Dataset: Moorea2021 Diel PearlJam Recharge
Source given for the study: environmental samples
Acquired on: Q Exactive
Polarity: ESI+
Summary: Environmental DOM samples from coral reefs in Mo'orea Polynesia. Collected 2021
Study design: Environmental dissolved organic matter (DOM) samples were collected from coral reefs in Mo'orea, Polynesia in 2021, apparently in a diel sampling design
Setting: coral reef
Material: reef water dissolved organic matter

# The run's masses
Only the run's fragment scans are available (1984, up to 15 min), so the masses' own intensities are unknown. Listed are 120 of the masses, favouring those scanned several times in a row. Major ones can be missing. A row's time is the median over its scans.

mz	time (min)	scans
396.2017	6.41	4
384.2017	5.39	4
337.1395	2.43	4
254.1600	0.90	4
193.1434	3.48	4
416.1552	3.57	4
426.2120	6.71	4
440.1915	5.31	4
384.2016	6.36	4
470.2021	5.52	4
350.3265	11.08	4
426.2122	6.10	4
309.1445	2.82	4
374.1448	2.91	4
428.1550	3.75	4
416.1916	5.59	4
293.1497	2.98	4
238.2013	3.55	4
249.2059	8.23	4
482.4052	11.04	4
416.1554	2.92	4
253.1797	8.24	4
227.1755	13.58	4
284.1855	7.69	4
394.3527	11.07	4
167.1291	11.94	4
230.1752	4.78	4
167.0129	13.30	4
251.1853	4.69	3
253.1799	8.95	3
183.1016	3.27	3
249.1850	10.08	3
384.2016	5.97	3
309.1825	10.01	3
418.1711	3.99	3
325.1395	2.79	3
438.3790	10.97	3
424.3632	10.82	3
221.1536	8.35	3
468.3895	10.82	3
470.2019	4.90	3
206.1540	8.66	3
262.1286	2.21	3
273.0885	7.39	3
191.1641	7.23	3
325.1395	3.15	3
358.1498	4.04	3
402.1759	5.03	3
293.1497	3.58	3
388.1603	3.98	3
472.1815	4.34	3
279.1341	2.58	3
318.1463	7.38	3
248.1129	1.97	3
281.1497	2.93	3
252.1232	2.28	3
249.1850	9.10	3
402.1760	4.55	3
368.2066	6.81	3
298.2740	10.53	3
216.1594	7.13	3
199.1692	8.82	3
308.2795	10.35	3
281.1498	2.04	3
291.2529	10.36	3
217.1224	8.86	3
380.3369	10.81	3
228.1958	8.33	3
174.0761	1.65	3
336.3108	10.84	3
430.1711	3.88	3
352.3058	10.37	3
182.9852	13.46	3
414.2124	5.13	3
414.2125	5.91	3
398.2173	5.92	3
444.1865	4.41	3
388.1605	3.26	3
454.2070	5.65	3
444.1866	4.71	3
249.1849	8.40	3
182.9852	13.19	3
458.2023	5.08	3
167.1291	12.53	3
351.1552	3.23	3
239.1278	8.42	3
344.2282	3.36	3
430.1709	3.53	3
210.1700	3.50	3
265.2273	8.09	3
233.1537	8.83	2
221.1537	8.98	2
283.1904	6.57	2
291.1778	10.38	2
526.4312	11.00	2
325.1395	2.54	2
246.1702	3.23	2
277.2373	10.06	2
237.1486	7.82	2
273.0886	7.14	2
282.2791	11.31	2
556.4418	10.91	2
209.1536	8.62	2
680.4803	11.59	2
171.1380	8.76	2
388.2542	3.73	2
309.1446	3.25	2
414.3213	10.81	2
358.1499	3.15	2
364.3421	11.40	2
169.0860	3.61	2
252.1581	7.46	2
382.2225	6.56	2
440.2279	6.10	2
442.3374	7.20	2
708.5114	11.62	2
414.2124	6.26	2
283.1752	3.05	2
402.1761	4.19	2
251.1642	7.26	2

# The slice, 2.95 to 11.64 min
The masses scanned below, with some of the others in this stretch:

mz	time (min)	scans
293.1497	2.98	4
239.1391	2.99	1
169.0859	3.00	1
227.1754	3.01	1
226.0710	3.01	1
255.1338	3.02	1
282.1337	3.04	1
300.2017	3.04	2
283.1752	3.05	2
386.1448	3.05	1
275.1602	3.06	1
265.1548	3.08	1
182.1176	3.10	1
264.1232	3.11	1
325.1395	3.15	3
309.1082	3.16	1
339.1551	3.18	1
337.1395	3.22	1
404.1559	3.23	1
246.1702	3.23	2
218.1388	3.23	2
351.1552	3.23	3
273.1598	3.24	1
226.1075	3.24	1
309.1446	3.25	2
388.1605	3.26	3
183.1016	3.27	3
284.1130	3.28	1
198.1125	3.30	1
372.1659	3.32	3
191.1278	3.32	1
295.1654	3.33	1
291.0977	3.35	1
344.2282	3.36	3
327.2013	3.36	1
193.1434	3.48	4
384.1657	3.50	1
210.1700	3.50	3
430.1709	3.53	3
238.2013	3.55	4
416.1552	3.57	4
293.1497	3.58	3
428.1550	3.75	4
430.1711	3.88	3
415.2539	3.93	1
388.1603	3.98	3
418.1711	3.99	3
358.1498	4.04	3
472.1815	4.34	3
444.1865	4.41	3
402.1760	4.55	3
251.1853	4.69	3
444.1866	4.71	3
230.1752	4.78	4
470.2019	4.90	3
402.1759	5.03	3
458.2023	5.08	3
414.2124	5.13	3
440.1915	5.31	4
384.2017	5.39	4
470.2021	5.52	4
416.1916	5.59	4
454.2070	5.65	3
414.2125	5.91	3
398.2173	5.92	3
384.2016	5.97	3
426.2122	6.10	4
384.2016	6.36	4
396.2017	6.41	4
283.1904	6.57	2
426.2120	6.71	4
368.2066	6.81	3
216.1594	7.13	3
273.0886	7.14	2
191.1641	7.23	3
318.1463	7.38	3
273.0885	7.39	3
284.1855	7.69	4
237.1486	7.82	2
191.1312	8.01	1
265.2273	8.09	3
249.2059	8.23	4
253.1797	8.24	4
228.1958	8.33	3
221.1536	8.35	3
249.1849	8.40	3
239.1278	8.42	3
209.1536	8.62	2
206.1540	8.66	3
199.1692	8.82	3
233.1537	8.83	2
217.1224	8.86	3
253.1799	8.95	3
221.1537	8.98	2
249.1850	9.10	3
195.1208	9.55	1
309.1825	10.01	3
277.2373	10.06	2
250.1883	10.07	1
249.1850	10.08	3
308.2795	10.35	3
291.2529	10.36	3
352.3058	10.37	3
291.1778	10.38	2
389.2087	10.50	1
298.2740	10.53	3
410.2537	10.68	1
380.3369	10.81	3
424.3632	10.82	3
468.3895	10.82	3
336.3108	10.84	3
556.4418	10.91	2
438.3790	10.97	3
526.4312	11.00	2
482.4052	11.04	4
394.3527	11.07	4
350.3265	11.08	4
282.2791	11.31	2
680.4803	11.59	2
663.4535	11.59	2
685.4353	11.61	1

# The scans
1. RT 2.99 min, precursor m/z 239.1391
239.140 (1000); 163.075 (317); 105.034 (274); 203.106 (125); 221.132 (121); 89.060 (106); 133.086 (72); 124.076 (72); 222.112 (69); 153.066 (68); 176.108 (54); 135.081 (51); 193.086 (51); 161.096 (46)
Composition C12H19N2O3+; not identified further. Estimated probability 0.99.
Fragment ions:
105.034 C7H5O+
124.076 C7H10NO+
135.081 C9H11O+
153.066 C7H9N2O2+ (loss of C5H10O)
161.096 C11H13O+ (loss of CH6N2O2)
163.075 C10H11O2+ (loss of C2H8N2O)
176.108 C11H14NO+ (loss of CH5NO2)
193.086 C11H13O3+ (loss of CH6N2)
222.112 C12H16NO3+ (loss of NH3)
239.140 precursor

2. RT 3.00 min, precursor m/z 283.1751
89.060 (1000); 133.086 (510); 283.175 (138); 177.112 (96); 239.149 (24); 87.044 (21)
C12H26O7, seen as [M+H]+. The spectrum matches Hexaethylene glycol, OCCOCCOCCOCCOCCOCCO (MSI level 2). Class: Organic oxygen compounds > Organooxygen compounds.
Fragment ions:
87.044 C4H7O2+
89.060 C4H9O2+ (piece *CCOCCO)
133.086 C6H13O3+ (piece *CCOCCOCCO)
177.112 C8H17O4+ (piece *CCOCCOCCOCCO)
239.149 C10H23O6+ (loss of C2H4O)
283.175 precursor

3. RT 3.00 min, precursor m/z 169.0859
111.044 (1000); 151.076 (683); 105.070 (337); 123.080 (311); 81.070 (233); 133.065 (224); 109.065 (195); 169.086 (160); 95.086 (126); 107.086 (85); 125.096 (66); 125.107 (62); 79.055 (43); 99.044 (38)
Composition C9H13O3+; not identified further. Estimated probability 1.00.
Fragment ions:
79.055 C6H7+ (loss of C3H6O3)
81.070 C6H9+ (loss of C3H4O3)
95.086 C7H11+ (loss of C2H2O3)
105.070 C8H9+ (loss of CH2O2 + H2O)
107.086 C8H11+ (loss of CH2O3)
109.065 C7H9O+ (loss of C2H4O2)
111.044 C6H7O2+ (loss of C3H6O)
123.080 C8H11O+ (loss of CH2O2)
125.096 C8H13O+ (loss of CO2)
133.065 C9H9O+ (loss of 2 H2O)
151.076 C9H11O2+ (loss of H2O)
169.086 precursor
Candidates for C9H12O3 [M+H]+, with the chance of each:
0.09 3-methyl-2-(3-oxobutyl)-2H-furan-5-one, CC(=O)CCC1OC(=O)C=C1C
0.04 Epoxyoxophorone, CC1(C)CC(=O)C2OC2(C)C1=O
0.03 2-(3-oxobutyl)cyclopentane-1,3-dione, CC(=O)CCC1C(=O)CCC1=O
0.03 CC(=O)CCC1=C(C)COC1=O (in silico)
0.81 none of these

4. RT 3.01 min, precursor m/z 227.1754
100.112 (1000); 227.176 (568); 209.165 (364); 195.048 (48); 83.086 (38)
Composition C12H23N2O2+; not identified further. Estimated probability 1.00.
Fragment ions:
100.112 C6H14N+
209.165 C12H21N2O+ (loss of H2O)
227.176 precursor

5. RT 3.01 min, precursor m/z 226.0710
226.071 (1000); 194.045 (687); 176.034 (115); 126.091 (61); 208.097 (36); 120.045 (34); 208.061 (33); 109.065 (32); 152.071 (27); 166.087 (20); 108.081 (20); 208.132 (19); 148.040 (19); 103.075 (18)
C10H12NO5+; most likely C10H11NO5 as [M+H]+. No structure assigned. Estimated probability 0.97.
Fragment ions:
109.065 C7H9O+
120.045 C7H6NO+
126.091 C7H12NO+ (loss of C3O4)
176.034 C9H6NO3+
194.045 C9H8NO4+ (loss of CH4O)
208.061 C10H10NO4+ (loss of H2O)
226.071 precursor

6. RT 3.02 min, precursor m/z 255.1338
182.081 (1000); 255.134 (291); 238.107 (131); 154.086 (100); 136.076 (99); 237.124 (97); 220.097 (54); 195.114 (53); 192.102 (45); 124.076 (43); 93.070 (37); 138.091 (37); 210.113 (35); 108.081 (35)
Composition C12H19N2O4+; not identified further. Estimated probability 0.98.
Fragment ions:
124.076 C7H10NO+
136.076 C8H10NO+
154.086 C8H12NO2+
182.081 C9H12NO3+ (loss of C3H7NO)
192.102 C11H14NO2+ (loss of CH5NO2)
195.114 C10H15N2O2+ (loss of C2H4O2)
220.097 C12H14NO3+ (loss of H2O + NH3)
237.124 C12H17N2O3+ (loss of H2O)
238.107 C12H16NO4+ (loss of NH3)
255.134 precursor

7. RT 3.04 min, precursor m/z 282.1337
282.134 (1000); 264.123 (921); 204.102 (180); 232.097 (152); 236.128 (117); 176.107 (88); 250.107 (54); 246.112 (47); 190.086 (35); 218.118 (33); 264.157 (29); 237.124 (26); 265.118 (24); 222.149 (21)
C14H20NO5+; most likely C14H19NO5 as [M+H]+. No structure assigned. Estimated probability 0.94.
Fragment ions:
176.107 C11H14NO+
204.102 C12H14NO2+ (loss of C2H6O3)
232.097 C13H14NO3+
236.128 C13H18NO3+ (loss of CH2O2)
246.112 C14H16NO3+ (loss of 2 H2O)
250.107 C13H16NO4+ (loss of CH4O)
264.123 C14H18NO4+ (loss of H2O)
282.134 precursor

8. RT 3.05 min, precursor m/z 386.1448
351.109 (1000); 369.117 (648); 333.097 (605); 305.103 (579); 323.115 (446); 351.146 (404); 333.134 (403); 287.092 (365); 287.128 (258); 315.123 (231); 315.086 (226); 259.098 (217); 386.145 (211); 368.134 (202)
Composition C17H24NO9+; not identified further. Estimated probability 1.00.
Fragment ions:
287.092 C16H15O5+
305.103 C16H17O6+
315.086 C17H15O6+
333.097 C17H17O7+ (loss of 2 H2O + NH3)
351.109 C17H19O8+ (loss of H2O + NH3)
368.134 C17H22NO8+ (loss of H2O)
369.117 C17H21O9+ (loss of NH3)
386.145 precursor

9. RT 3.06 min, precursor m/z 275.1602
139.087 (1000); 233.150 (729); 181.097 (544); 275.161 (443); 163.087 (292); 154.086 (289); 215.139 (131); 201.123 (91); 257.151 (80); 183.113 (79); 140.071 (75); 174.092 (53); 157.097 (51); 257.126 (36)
Composition C12H23N2O5+; not identified further. Estimated probability 0.95.
Fragment ions:
139.087 C7H11N2O+
140.071 C7H10NO2+
154.086 C8H12NO2+
157.097 C7H13N2O2+
163.087 C9H11N2O+
174.092 C11H12NO+
181.097 C9H13N2O2+
183.113 C9H15N2O2+ (loss of C3H8O3)
201.123 C9H17N2O3+ (loss of C3H6O2)
215.139 C10H19N2O3+ (loss of C2H4O2)
233.150 C10H21N2O4+ (loss of C2H2O)
275.161 precursor

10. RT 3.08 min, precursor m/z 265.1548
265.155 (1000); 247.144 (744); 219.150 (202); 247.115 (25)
Composition C14H21N2O3+; not identified further. Estimated probability 1.00.
Fragment ions:
219.150 C13H19N2O+ (loss of CH2O2)
247.144 C14H19N2O2+ (loss of H2O)
265.155 precursor

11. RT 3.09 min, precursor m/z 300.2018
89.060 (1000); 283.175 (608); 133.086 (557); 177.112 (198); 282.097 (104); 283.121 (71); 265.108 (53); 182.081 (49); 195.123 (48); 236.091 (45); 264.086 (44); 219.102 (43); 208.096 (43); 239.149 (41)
Elutes with scan 2, and together they fit one molecule, C12H26O7, as [M+H]+ there and [M+NH4]+ here. Best structure, with high confidence: Hexaethylene glycol, OCCOCCOCCOCCOCCOCCO (C12H26O7, [M+NH4]+). Estimated probability 0.93. Class: Organooxygen compounds.
Fragment ions:
89.060 C4H9O2+ (piece *CCOCCO)
133.086 C6H13O3+ (piece *CCOCCOCCO)
195.123 C8H19O5+ (piece *OCCOCCOCCOCCO)
239.149 C10H23O6+ (piece *OCCOCCOCCOCCOCCO)
283.175 C12H27O7+ (loss of NH3)
Candidates for C12H26O7 [M+NH4]+, with the chance of each:
0.93 Hexaethylene glycol, OCCOCCOCCOCCOCCOCCO
0.07 none of these

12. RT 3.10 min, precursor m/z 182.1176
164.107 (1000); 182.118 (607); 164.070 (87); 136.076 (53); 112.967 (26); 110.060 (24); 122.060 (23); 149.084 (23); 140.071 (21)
C10H16NO2+; most likely C10H15NO2 as [M+H]+. No structure assigned. Estimated probability 0.97.
Fragment ions:
136.076 C8H10NO+ (loss of C2H6O)
164.107 C10H14NO+ (loss of H2O)
182.118 precursor

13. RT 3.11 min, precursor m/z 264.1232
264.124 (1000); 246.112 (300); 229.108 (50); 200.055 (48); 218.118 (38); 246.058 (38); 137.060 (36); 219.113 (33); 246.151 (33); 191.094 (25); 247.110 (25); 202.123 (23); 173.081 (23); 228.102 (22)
Tentative composition C14H18NO4+. Estimated probability 0.90.
Fragment ions:
137.060 C8H9O2+
173.081 C8H13O4+ (loss of C6H5N)
202.123 C13H16NO+ (loss of CH2O3)
218.118 C13H16NO2+ (loss of CH2O2)
228.102 C14H14NO2+ (loss of 2 H2O)
246.112 C14H16NO3+ (loss of H2O)
264.124 precursor

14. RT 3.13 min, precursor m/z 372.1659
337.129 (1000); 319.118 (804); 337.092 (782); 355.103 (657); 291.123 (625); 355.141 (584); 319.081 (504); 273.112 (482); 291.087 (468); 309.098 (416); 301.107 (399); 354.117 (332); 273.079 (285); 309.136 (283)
Composition C17H26NO8+; not identified further. Estimated probability 1.00.
Fragment ions:
273.112 C16H17O4+
291.087 C15H15O6+
291.123 C16H19O5+
301.107 C17H17O5+
319.118 C17H19O6+ (loss of 2 H2O + NH3)
337.129 C17H21O7+ (loss of H2O + NH3)

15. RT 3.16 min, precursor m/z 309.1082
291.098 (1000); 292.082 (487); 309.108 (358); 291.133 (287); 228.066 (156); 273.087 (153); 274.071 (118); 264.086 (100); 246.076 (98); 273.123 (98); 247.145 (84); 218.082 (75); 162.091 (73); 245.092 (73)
Tentative composition C14H17N2O6+. Estimated probability 0.89.
Fragment ions:
162.091 C10H12NO+
218.082 C12H12NO3+ (loss of C2H5NO3)
228.066 C13H10NO3+
245.092 C13H13N2O3+ (loss of CH2O2 + H2O)
246.076 C13H12NO4+ (loss of CH5NO2)
264.086 C13H14NO5+ (loss of CH3NO)
273.087 C14H13N2O4+ (loss of 2 H2O)
274.071 C14H12NO5+ (loss of H2O + NH3)
291.098 C14H15N2O5+ (loss of H2O)
292.082 C14H14NO6+ (loss of NH3)
309.108 precursor

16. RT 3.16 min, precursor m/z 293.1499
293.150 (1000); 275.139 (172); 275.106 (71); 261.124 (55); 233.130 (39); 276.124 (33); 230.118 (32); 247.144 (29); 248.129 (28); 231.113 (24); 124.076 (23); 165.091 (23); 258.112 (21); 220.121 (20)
Composition C15H21N2O4+; not identified further. May be an in-source fragment. Estimated probability 1.00.
Fragment ions:
124.076 C7H10NO+
165.091 C10H13O2+
220.121 C12H16N2O2+•
230.118 C14H16NO2+ (loss of CH5NO2)
231.113 C13H15N2O2+ (loss of C2H6O2)
247.144 C14H19N2O2+ (loss of CH2O2)
248.129 C14H18NO3+ (loss of CH3NO)
258.112 C15H16NO3+ (loss of H2O + NH3)
261.124 C14H17N2O3+ (loss of CH4O)
275.139 C15H19N2O3+ (loss of H2O)
276.124 C15H18NO4+ (loss of NH3)
293.150 precursor

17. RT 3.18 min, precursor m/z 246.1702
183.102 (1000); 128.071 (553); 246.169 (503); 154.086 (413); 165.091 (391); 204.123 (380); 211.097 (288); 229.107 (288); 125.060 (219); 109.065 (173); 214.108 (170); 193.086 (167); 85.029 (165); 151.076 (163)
Composition C12H24NO4+; not identified further. Estimated probability 0.97.
Fragment ions:
85.029 C4H5O2+
109.065 C7H9O+
125.060 C7H9O2+
151.076 C9H11O2+
165.091 C10H13O2+
183.102 C10H15O3+
204.123 C9H18NO4+ (loss of C3H6)
246.169 precursor

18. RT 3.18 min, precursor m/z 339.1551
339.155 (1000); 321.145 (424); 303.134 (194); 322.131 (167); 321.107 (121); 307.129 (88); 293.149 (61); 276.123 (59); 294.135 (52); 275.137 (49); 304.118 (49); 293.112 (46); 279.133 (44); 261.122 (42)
Composition C16H23N2O6+; not identified further. Estimated probability 0.94.
Fragment ions:
276.123 C15H18NO4+ (loss of CH5NO2)
293.149 C15H21N2O4+ (loss of CH2O2)
303.134 C16H19N2O4+ (loss of 2 H2O)
304.118 C16H18NO5+ (loss of H2O + NH3)
307.129 C15H19N2O5+ (loss of CH4O)
321.145 C16H21N2O5+ (loss of H2O)
339.155 precursor
Candidates for C16H22N2O6 [M+H]+, with the chance of each:
0.13 Pyriferine b, C=C1CCC(OC)C(=O)C1=C(O)C1(C)NC(=O)CCC(N)C(=O)O1
0.87 none of these

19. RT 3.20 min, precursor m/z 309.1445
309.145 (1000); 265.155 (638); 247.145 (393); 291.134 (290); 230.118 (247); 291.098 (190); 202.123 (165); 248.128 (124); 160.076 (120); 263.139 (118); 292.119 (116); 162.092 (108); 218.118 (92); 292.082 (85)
Composition C15H21N2O5+; not identified further. Estimated probability 1.00.
Fragment ions:
160.076 C10H10NO+
162.092 C10H12NO+
202.123 C13H16NO+
218.118 C13H16NO2+ (loss of C2H5NO3)
230.118 C14H16NO2+ (loss of CH5NO3)
247.145 C14H19N2O2+ (loss of CH2O3)
248.128 C14H18NO3+ (loss of CH3NO2)
263.139 C14H19N2O3+ (loss of CH2O2)
265.155 C14H21N2O3+ (loss of CO2)
291.134 C15H19N2O4+ (loss of H2O)
292.119 C15H18NO5+ (loss of NH3)
309.145 precursor

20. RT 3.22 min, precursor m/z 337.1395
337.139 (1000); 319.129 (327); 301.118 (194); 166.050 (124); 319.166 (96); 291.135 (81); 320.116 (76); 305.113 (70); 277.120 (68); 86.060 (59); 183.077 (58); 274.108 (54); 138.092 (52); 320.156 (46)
Composition C16H21N2O6+; not identified further. Estimated probability 0.90.
Fragment ions:
86.060 C4H8NO+
138.092 C8H12NO+
166.050 C8H8NO3+
183.077 C8H11N2O3+
274.108 C15H16NO4+ (loss of CH5NO2)
301.118 C16H17N2O4+ (loss of 2 H2O)
305.113 C15H17N2O5+ (loss of CH4O)
319.129 C16H19N2O5+ (loss of H2O)
337.139 precursor

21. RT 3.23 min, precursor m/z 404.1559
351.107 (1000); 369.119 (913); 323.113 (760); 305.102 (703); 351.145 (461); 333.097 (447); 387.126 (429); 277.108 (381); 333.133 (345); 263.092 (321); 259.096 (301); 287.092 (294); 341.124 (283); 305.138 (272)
C17H26NO10+; most likely C17H22O10 as [M+NH4]+. No structure assigned. Estimated probability 0.97.
Fragment ions:
259.096 C15H15O4+
263.092 C14H15O5+
277.108 C15H17O5+
287.092 C16H15O5+
305.102 C16H17O6+
323.113 C16H19O7+
333.097 C17H17O7+
341.124 C16H21O8+ (loss of CH5NO2)
351.107 C17H19O8+ (loss of 2 H2O + NH3)
369.119 C17H21O9+ (loss of H2O + NH3)

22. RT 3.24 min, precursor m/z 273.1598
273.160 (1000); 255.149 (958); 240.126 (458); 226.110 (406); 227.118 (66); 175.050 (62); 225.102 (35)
C16H21N2O2+; most likely C16H20N2O2 as [M+H]+. No structure assigned. Estimated probability 0.96.
Fragment ions:
175.050 C9H7N2O2+ (loss of C7H14)
226.110 C14H14N2O+•
227.118 C14H15N2O+ (loss of C2H6O)
240.126 C15H16N2O+•
255.149 C16H19N2O+ (loss of H2O)
273.160 precursor

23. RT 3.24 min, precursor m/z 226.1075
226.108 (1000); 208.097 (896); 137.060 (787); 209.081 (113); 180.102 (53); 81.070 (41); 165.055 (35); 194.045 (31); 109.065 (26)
Composition C11H16NO4+; not identified further. Estimated probability 1.00.
Fragment ions:
81.070 C6H9+
137.060 C8H9O2+ (loss of C3H7NO2)
180.102 C10H14NO2+ (loss of CH2O2)
208.097 C11H14NO3+ (loss of H2O)
209.081 C11H13O4+ (loss of NH3)
226.108 precursor

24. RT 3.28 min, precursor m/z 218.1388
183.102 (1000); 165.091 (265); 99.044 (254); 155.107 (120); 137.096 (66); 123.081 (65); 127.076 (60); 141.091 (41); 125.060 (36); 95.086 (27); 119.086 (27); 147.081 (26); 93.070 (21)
Composition C10H20NO4+; not identified further. Estimated probability 1.00.
Fragment ions:
99.044 C5H7O2+
123.081 C8H11O+
127.076 C7H11O2+ (loss of C3H9NO2)
137.096 C9H13O+
141.091 C8H13O2+ (loss of C2H7NO2)
155.107 C9H15O2+ (loss of CH5NO2)
165.091 C10H13O2+ (loss of 2 H2O + NH3)
183.102 C10H15O3+ (loss of H2O + NH3)

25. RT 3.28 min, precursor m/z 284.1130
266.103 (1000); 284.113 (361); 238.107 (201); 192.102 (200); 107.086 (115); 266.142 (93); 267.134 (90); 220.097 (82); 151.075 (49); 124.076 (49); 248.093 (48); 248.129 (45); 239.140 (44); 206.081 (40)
C13H18NO6+; most likely C13H17NO6 as [M+H]+. No structure assigned. Estimated probability 0.93.
Fragment ions:
107.086 C8H11+
124.076 C7H10NO+
151.075 C9H11O2+
192.102 C11H14NO2+ (loss of C2H4O4)
220.097 C12H14NO3+ (loss of CH2O2 + H2O)
238.107 C12H16NO4+ (loss of CH2O2)
248.093 C13H14NO4+ (loss of 2 H2O)
266.103 C13H16NO5+ (loss of H2O)
284.113 precursor

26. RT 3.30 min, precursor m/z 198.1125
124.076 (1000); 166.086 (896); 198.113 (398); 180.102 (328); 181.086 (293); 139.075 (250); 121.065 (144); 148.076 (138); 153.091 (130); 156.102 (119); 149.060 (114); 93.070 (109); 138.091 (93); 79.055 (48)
Composition C10H16NO3+; not identified further. Estimated probability 1.00.
Fragment ions:
79.055 C6H7+
93.070 C7H9+
121.065 C8H9O+ (loss of C2H7NO2)
124.076 C7H10NO+ (loss of C3H6O2)
138.091 C8H12NO+ (loss of C2H4O2)
139.075 C8H11O2+ (loss of C2H5NO)
148.076 C9H10NO+
149.060 C9H9O2+
153.091 C9H13O2+ (loss of CH3NO)
156.102 C8H14NO2+ (loss of C2H2O)
166.086 C9H12NO2+ (loss of CH4O)
180.102 C10H14NO2+ (loss of H2O)
181.086 C10H13O3+ (loss of NH3)
198.113 precursor

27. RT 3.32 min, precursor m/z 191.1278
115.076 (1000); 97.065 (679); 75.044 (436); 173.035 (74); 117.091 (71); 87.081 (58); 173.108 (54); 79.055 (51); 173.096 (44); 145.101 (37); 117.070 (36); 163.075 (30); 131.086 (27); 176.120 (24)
Composition C9H19O4+; not identified further. Estimated probability 1.00.
Fragment ions:
75.044 C3H7O2+
79.055 C6H7+
87.081 C5H11O+
97.065 C6H9O+
115.076 C6H11O2+ (loss of C3H8O2)
117.091 C6H13O2+ (loss of C3H6O2)

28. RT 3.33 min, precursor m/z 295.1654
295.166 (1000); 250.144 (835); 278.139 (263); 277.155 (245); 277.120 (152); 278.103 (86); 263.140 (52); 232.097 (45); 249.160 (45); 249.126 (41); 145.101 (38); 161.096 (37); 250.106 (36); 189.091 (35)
Composition C15H23N2O4+; not identified further. Estimated probability 0.99.
Fragment ions:
145.101 C11H13+
161.096 C11H13O+
189.091 C12H13O2+
232.097 C13H14NO3+
249.160 C14H21N2O2+ (loss of CH2O2)
250.144 C14H20NO3+ (loss of CH3NO)
263.140 C14H19N2O3+ (loss of CH4O)
277.155 C15H21N2O3+ (loss of H2O)
278.139 C15H20NO4+ (loss of NH3)
295.166 precursor

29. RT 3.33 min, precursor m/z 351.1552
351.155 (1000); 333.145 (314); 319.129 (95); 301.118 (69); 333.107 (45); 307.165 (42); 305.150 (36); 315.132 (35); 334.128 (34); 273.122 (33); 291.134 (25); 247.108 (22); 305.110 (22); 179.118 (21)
Composition C17H23N2O6+; not identified further. Estimated probability 0.99.
Fragment ions:
179.118 C10H15N2O+
247.108 C13H15N2O3+
291.134 C15H19N2O4+ (loss of C2H4O2)
301.118 C16H17N2O4+
305.150 C16H21N2O4+ (loss of CH2O2)
307.165 C16H23N2O4+ (loss of CO2)
319.129 C16H19N2O5+ (loss of CH4O)
333.145 C17H21N2O5+ (loss of H2O)
334.128 C17H20NO6+ (loss of NH3)
351.155 precursor

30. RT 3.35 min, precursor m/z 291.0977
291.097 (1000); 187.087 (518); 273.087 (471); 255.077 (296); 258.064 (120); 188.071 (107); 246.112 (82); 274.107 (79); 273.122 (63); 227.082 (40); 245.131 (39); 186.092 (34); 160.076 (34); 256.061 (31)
Tentative composition C14H15N2O5+. Estimated probability 0.88.
Fragment ions:
160.076 C10H10NO+
186.092 C12H12NO+
187.087 C11H11N2O+
188.071 C11H10NO2+
227.082 C13H11N2O2+ (loss of CH2O2 + H2O)
255.077 C14H11N2O3+ (loss of 2 H2O)
256.061 C14H10NO4+ (loss of H2O + NH3)
258.064 C13H10N2O4+•
273.087 C14H13N2O4+ (loss of H2O)
291.097 precursor

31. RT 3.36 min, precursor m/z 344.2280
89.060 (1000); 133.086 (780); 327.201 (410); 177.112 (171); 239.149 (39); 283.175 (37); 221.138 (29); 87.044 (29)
Best structure, with high confidence: heptaethylene glycol, OCCOCCOCCOCCOCCOCCOCCO (C14H30O8, [M+NH4]+). Estimated probability 0.96.
Fragment ions:
89.060 C4H9O2+ (piece *CCOCCO)
133.086 C6H13O3+ (piece *CCOCCOCCO)
177.112 C8H17O4+ (piece *CCOCCOCCOCCO)
327.201 C14H31O8+ (loss of NH3)
Candidates for C14H30O8 [M+NH4]+, with the chance of each:
0.96 heptaethylene glycol, OCCOCCOCCOCCOCCOCCOCCO
0.04 none of these

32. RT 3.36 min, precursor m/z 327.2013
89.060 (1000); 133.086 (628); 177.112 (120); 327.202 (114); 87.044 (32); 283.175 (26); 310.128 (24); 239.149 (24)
Comes out with scan 31, and together they fit one molecule, C14H30O8, as [M+NH4]+ there and [M+H]+ here. That would make the ion C14H31O8+.
Fragment ions:
89.060 C4H9O2+
133.086 C6H13O3+
177.112 C8H17O4+
327.202 precursor

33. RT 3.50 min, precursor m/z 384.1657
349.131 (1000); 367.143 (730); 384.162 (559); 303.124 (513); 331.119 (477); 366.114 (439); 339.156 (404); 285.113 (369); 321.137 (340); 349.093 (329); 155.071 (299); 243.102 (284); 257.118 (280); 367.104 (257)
Not annotated.

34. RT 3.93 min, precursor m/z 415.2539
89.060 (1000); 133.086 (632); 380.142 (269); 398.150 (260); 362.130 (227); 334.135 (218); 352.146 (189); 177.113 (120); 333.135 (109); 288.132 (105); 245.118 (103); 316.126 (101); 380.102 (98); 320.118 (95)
[M+H]+ of C18H38O10, probably Nonaethylene glycol, OCCOCCOCCOCCOCCOCCOCCOCCOCCO. Estimated probability 0.83.
Fragment ions:
89.060 C4H9O2+ (piece *CCOCCO)
133.086 C6H13O3+ (piece *CCOCCOCCO)
177.113 C8H17O4+ (piece *CCOCCOCCOCCO)
Candidates for C18H38O10 [M+H]+, with the chance of each:
0.83 Nonaethylene glycol, OCCOCCOCCOCCOCCOCCOCCOCCOCCO
0.17 none of these

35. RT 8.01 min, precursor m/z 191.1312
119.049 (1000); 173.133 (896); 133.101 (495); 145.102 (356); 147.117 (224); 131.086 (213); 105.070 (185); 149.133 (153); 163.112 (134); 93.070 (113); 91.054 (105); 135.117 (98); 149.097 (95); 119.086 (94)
Low-mass fragments fit 163.112 C11H15O+, 149.133 C11H17+, 147.117 C11H15+, 145.102 C11H13+, 135.117 C10H15+, 133.101 C10H13+, 131.086 C10H11+, 119.086 C9H11+.

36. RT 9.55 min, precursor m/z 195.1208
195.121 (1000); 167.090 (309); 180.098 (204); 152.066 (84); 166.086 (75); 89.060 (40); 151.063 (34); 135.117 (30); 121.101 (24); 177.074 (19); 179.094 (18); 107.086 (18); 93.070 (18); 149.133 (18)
Losses from the precursor: C2H4 to 167.090. Low-mass fragments fit 149.133 C11H17+, 135.117 C10H15+, 121.101 C9H13+, 107.086 C8H11+, 93.070 C7H9+.

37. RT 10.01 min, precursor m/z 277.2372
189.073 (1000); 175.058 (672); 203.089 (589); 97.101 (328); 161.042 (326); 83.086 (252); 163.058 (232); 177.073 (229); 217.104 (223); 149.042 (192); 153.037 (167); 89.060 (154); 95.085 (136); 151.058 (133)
C15H33O4+; most likely C15H32O4 as [M+H]+. No structure assigned.

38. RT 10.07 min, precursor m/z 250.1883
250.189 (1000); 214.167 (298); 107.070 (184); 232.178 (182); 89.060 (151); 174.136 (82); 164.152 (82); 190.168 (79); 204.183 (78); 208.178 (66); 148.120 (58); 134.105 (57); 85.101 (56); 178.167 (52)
Composition C16H25O2+; not identified further. The selected precursor is its M+1 isotope peak.

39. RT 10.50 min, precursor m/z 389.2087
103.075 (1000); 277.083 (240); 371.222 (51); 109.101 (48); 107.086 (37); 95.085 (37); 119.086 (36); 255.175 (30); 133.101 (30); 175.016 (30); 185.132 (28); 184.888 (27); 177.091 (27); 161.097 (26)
Low-mass fragments fit 103.075 C5H11O2+. Ranked ion formulas (unconfirmed): C19H34O6P+ 0.30.

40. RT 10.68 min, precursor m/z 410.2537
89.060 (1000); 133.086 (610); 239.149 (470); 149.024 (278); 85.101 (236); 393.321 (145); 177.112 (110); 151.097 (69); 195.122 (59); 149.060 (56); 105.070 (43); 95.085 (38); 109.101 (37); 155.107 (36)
Tentative composition C22H36NO6+. Another ion of the same compound would help confirm this. Estimated probability 0.68.
Fragment ions:
85.101 C6H13+
105.070 C8H9+
149.024 C8H5O3+
149.060 C9H9O2+
151.097 C6H15O4+
195.122 C8H19O5+
239.149 C10H23O6+

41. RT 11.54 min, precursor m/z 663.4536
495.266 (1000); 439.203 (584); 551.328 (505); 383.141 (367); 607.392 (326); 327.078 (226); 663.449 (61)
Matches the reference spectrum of Tris(2,4-di-tert-butylphenyl)phosphate. Formula C42H63O4P, ion [M+H]+, structure CC(C)(C)c1ccc(OP(=O)(Oc2ccc(C(C)(C)C)cc2C(C)(C)C)Oc2ccc(C(C)(C)C)cc2C(C)(C)C)c(C(C)(C)C)c1. Class: Organic phosphoric acids and derivatives.
Fragment ions:
383.141 C22H24O4P+
439.203 C26H32O4P+
495.266 C30H40O4P+
551.328 C34H48O4P+
607.392 C38H56O4P+ (loss of C4H8)
663.449 precursor

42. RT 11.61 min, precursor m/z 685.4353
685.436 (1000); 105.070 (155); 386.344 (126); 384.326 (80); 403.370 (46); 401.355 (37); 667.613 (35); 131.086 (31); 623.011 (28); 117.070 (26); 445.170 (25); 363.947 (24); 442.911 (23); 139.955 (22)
Comes out with scan 41, and together they fit one molecule, C42H63O4P, as [M+H]+ there and [M+Na]+ here. The ion is then C42H63NaO4P+.

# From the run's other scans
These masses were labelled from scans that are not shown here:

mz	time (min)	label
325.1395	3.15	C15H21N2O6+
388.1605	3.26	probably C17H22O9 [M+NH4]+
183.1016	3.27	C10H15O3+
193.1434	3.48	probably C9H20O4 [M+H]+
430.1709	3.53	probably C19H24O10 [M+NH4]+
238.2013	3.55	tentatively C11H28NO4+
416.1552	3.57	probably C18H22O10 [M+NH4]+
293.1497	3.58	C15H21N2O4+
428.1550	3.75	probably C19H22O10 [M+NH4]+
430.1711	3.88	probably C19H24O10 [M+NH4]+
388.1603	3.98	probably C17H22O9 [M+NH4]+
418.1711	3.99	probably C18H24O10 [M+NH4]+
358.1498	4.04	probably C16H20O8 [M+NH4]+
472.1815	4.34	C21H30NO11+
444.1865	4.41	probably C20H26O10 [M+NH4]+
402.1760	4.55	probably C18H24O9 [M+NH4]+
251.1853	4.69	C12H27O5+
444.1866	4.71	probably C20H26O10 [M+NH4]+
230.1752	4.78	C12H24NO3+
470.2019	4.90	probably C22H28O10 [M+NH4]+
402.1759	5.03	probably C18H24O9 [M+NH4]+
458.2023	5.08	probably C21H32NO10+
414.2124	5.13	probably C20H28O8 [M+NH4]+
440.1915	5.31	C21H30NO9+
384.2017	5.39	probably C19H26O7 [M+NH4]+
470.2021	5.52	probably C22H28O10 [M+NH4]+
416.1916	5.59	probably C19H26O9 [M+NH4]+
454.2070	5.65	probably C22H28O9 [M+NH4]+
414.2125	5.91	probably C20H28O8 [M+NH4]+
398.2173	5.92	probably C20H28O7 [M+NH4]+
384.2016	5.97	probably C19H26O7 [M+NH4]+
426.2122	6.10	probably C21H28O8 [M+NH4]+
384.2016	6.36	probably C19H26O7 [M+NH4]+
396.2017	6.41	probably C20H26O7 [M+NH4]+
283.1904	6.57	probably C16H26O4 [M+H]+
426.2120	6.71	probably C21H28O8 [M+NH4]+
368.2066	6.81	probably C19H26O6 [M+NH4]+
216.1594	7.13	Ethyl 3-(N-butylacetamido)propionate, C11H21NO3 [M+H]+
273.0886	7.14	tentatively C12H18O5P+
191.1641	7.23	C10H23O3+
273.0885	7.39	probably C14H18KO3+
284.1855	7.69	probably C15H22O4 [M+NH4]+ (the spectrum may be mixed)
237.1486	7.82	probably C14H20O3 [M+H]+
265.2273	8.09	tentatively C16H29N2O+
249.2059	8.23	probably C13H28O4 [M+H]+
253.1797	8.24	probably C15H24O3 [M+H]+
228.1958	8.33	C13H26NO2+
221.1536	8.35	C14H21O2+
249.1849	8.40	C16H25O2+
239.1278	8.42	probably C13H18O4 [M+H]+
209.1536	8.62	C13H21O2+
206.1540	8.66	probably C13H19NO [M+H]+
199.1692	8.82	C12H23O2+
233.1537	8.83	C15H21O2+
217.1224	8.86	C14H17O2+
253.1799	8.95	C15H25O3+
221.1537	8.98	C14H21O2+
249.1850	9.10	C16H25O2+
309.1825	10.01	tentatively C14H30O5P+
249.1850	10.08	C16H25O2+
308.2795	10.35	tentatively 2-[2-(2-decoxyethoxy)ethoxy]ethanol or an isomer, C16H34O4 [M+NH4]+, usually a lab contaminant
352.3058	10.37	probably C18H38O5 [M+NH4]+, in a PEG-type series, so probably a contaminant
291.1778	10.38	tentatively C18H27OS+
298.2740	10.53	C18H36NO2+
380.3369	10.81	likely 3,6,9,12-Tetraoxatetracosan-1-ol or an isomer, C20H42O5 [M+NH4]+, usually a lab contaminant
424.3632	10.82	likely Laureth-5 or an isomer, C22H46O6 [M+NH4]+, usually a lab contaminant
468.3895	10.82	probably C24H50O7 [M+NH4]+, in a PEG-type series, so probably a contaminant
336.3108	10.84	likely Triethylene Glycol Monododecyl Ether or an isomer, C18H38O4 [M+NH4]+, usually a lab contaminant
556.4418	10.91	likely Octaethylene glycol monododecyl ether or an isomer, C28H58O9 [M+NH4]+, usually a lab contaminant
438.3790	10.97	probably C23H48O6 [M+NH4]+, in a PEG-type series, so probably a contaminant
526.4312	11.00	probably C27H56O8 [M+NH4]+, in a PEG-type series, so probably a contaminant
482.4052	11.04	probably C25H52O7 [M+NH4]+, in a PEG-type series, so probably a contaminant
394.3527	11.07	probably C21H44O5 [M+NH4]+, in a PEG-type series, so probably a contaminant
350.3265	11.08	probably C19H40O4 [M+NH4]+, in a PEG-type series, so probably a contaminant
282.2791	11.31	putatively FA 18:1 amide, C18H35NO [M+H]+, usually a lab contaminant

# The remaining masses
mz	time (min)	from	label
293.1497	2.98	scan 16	C15H21N2O4+
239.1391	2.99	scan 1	C12H19N2O3+
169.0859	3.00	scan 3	C9H13O3+
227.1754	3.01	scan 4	C12H23N2O2+
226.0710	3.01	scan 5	probably C10H11NO5 [M+H]+
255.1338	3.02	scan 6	C12H19N2O4+
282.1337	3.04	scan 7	probably C14H19NO5 [M+H]+
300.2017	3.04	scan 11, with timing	probably [M+NH4]+ of the molecule that gives 283.1752 (putatively Hexaethylene glycol), usually a lab contaminant
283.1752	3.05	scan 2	putatively Hexaethylene glycol, C12H26O7 [M+H]+, usually a lab contaminant
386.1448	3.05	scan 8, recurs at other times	C17H24NO9+ (perhaps background, or a peak's tail)
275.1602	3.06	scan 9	C12H23N2O5+
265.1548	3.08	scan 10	C14H21N2O3+
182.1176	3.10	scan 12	probably C10H15NO2 [M+H]+
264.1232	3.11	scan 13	tentatively C14H18NO4+
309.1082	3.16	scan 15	tentatively C14H17N2O6+
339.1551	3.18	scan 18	C16H23N2O6+
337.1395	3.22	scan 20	C16H21N2O6+
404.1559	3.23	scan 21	probably C17H22O10 [M+NH4]+
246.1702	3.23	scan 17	C12H24NO4+
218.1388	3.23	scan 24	C10H20NO4+
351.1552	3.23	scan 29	C17H23N2O6+
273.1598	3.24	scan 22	probably C16H20N2O2 [M+H]+
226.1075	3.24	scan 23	C11H16NO4+
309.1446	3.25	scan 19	C15H21N2O5+
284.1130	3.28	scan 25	probably C13H17NO6 [M+H]+
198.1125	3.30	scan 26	C10H16NO3+
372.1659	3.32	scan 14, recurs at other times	C17H26NO8+ (perhaps background, or a peak's tail)
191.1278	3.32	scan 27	C9H19O4+
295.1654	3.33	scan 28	C15H23N2O4+
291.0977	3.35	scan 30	tentatively C14H15N2O5+
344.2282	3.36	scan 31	heptaethylene glycol, C14H30O8 [M+NH4]+, usually a lab contaminant
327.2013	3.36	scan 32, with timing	probably [M+H]+ of the molecule that gives 344.2282 (heptaethylene glycol), usually a lab contaminant
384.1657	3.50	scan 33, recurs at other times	no label (perhaps background, or a peak's tail)
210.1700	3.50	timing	probably [M+NH4]+ of the molecule that gives 193.1434 (C9H20O4)
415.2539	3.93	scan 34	likely Nonaethylene glycol, C18H38O10 [M+H]+, usually a lab contaminant
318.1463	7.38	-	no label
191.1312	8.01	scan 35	no label
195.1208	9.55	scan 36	no label
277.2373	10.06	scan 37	probably C15H32O4 [M+H]+
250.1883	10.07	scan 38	perhaps an isotope peak of C16H25O2+
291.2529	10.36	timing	probably [M+H]+ of the molecule that gives 308.2795 (tentatively 2-[2-(2-decoxyethoxy)ethoxy]ethanol or an isomer), usually a lab contaminant
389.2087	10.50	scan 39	no label
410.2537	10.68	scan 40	tentatively C22H36NO6+
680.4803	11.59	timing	probably [M+NH4]+ of the molecule that gives 663.4535 (putatively Tris(2,4-di-tert-butylphenyl)phosphate), usually a lab contaminant
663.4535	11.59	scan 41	putatively Tris(2,4-di-tert-butylphenyl)phosphate, C42H63O4P [M+H]+, usually a lab contaminant
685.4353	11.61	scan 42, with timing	probably [M+Na]+ of the molecule that gives 663.4535 (putatively Tris(2,4-di-tert-butylphenyl)phosphate), usually a lab contaminant

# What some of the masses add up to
- At 3.05 min, 2 masses probably come from one molecule, putatively Hexaethylene glycol (C12H26O7), usually a lab contaminant: 283.1752 [M+H]+ and 300.2017 [M+NH4]+.
- At 3.36 min, 2 masses probably come from one molecule, heptaethylene glycol (C14H30O8), usually a lab contaminant: 344.2282 [M+NH4]+ and 327.2013 [M+H]+.
- At 3.48 min, 2 masses probably come from one molecule, C9H20O4: 193.1434 [M+H]+ and 210.1700 [M+NH4]+.
- At 10.35 min, 2 masses probably come from one molecule, tentatively 2-[2-(2-decoxyethoxy)ethoxy]ethanol or an isomer (C16H34O4), usually a lab contaminant: 308.2795 [M+NH4]+ and 291.2529 [M+H]+.
- At 11.59 min, 3 masses probably come from one molecule, putatively Tris(2,4-di-tert-butylphenyl)phosphate (C42H63O4P), usually a lab contaminant: 663.4535 [M+H]+, 685.4353 [M+Na]+ and 680.4803 [M+NH4]+.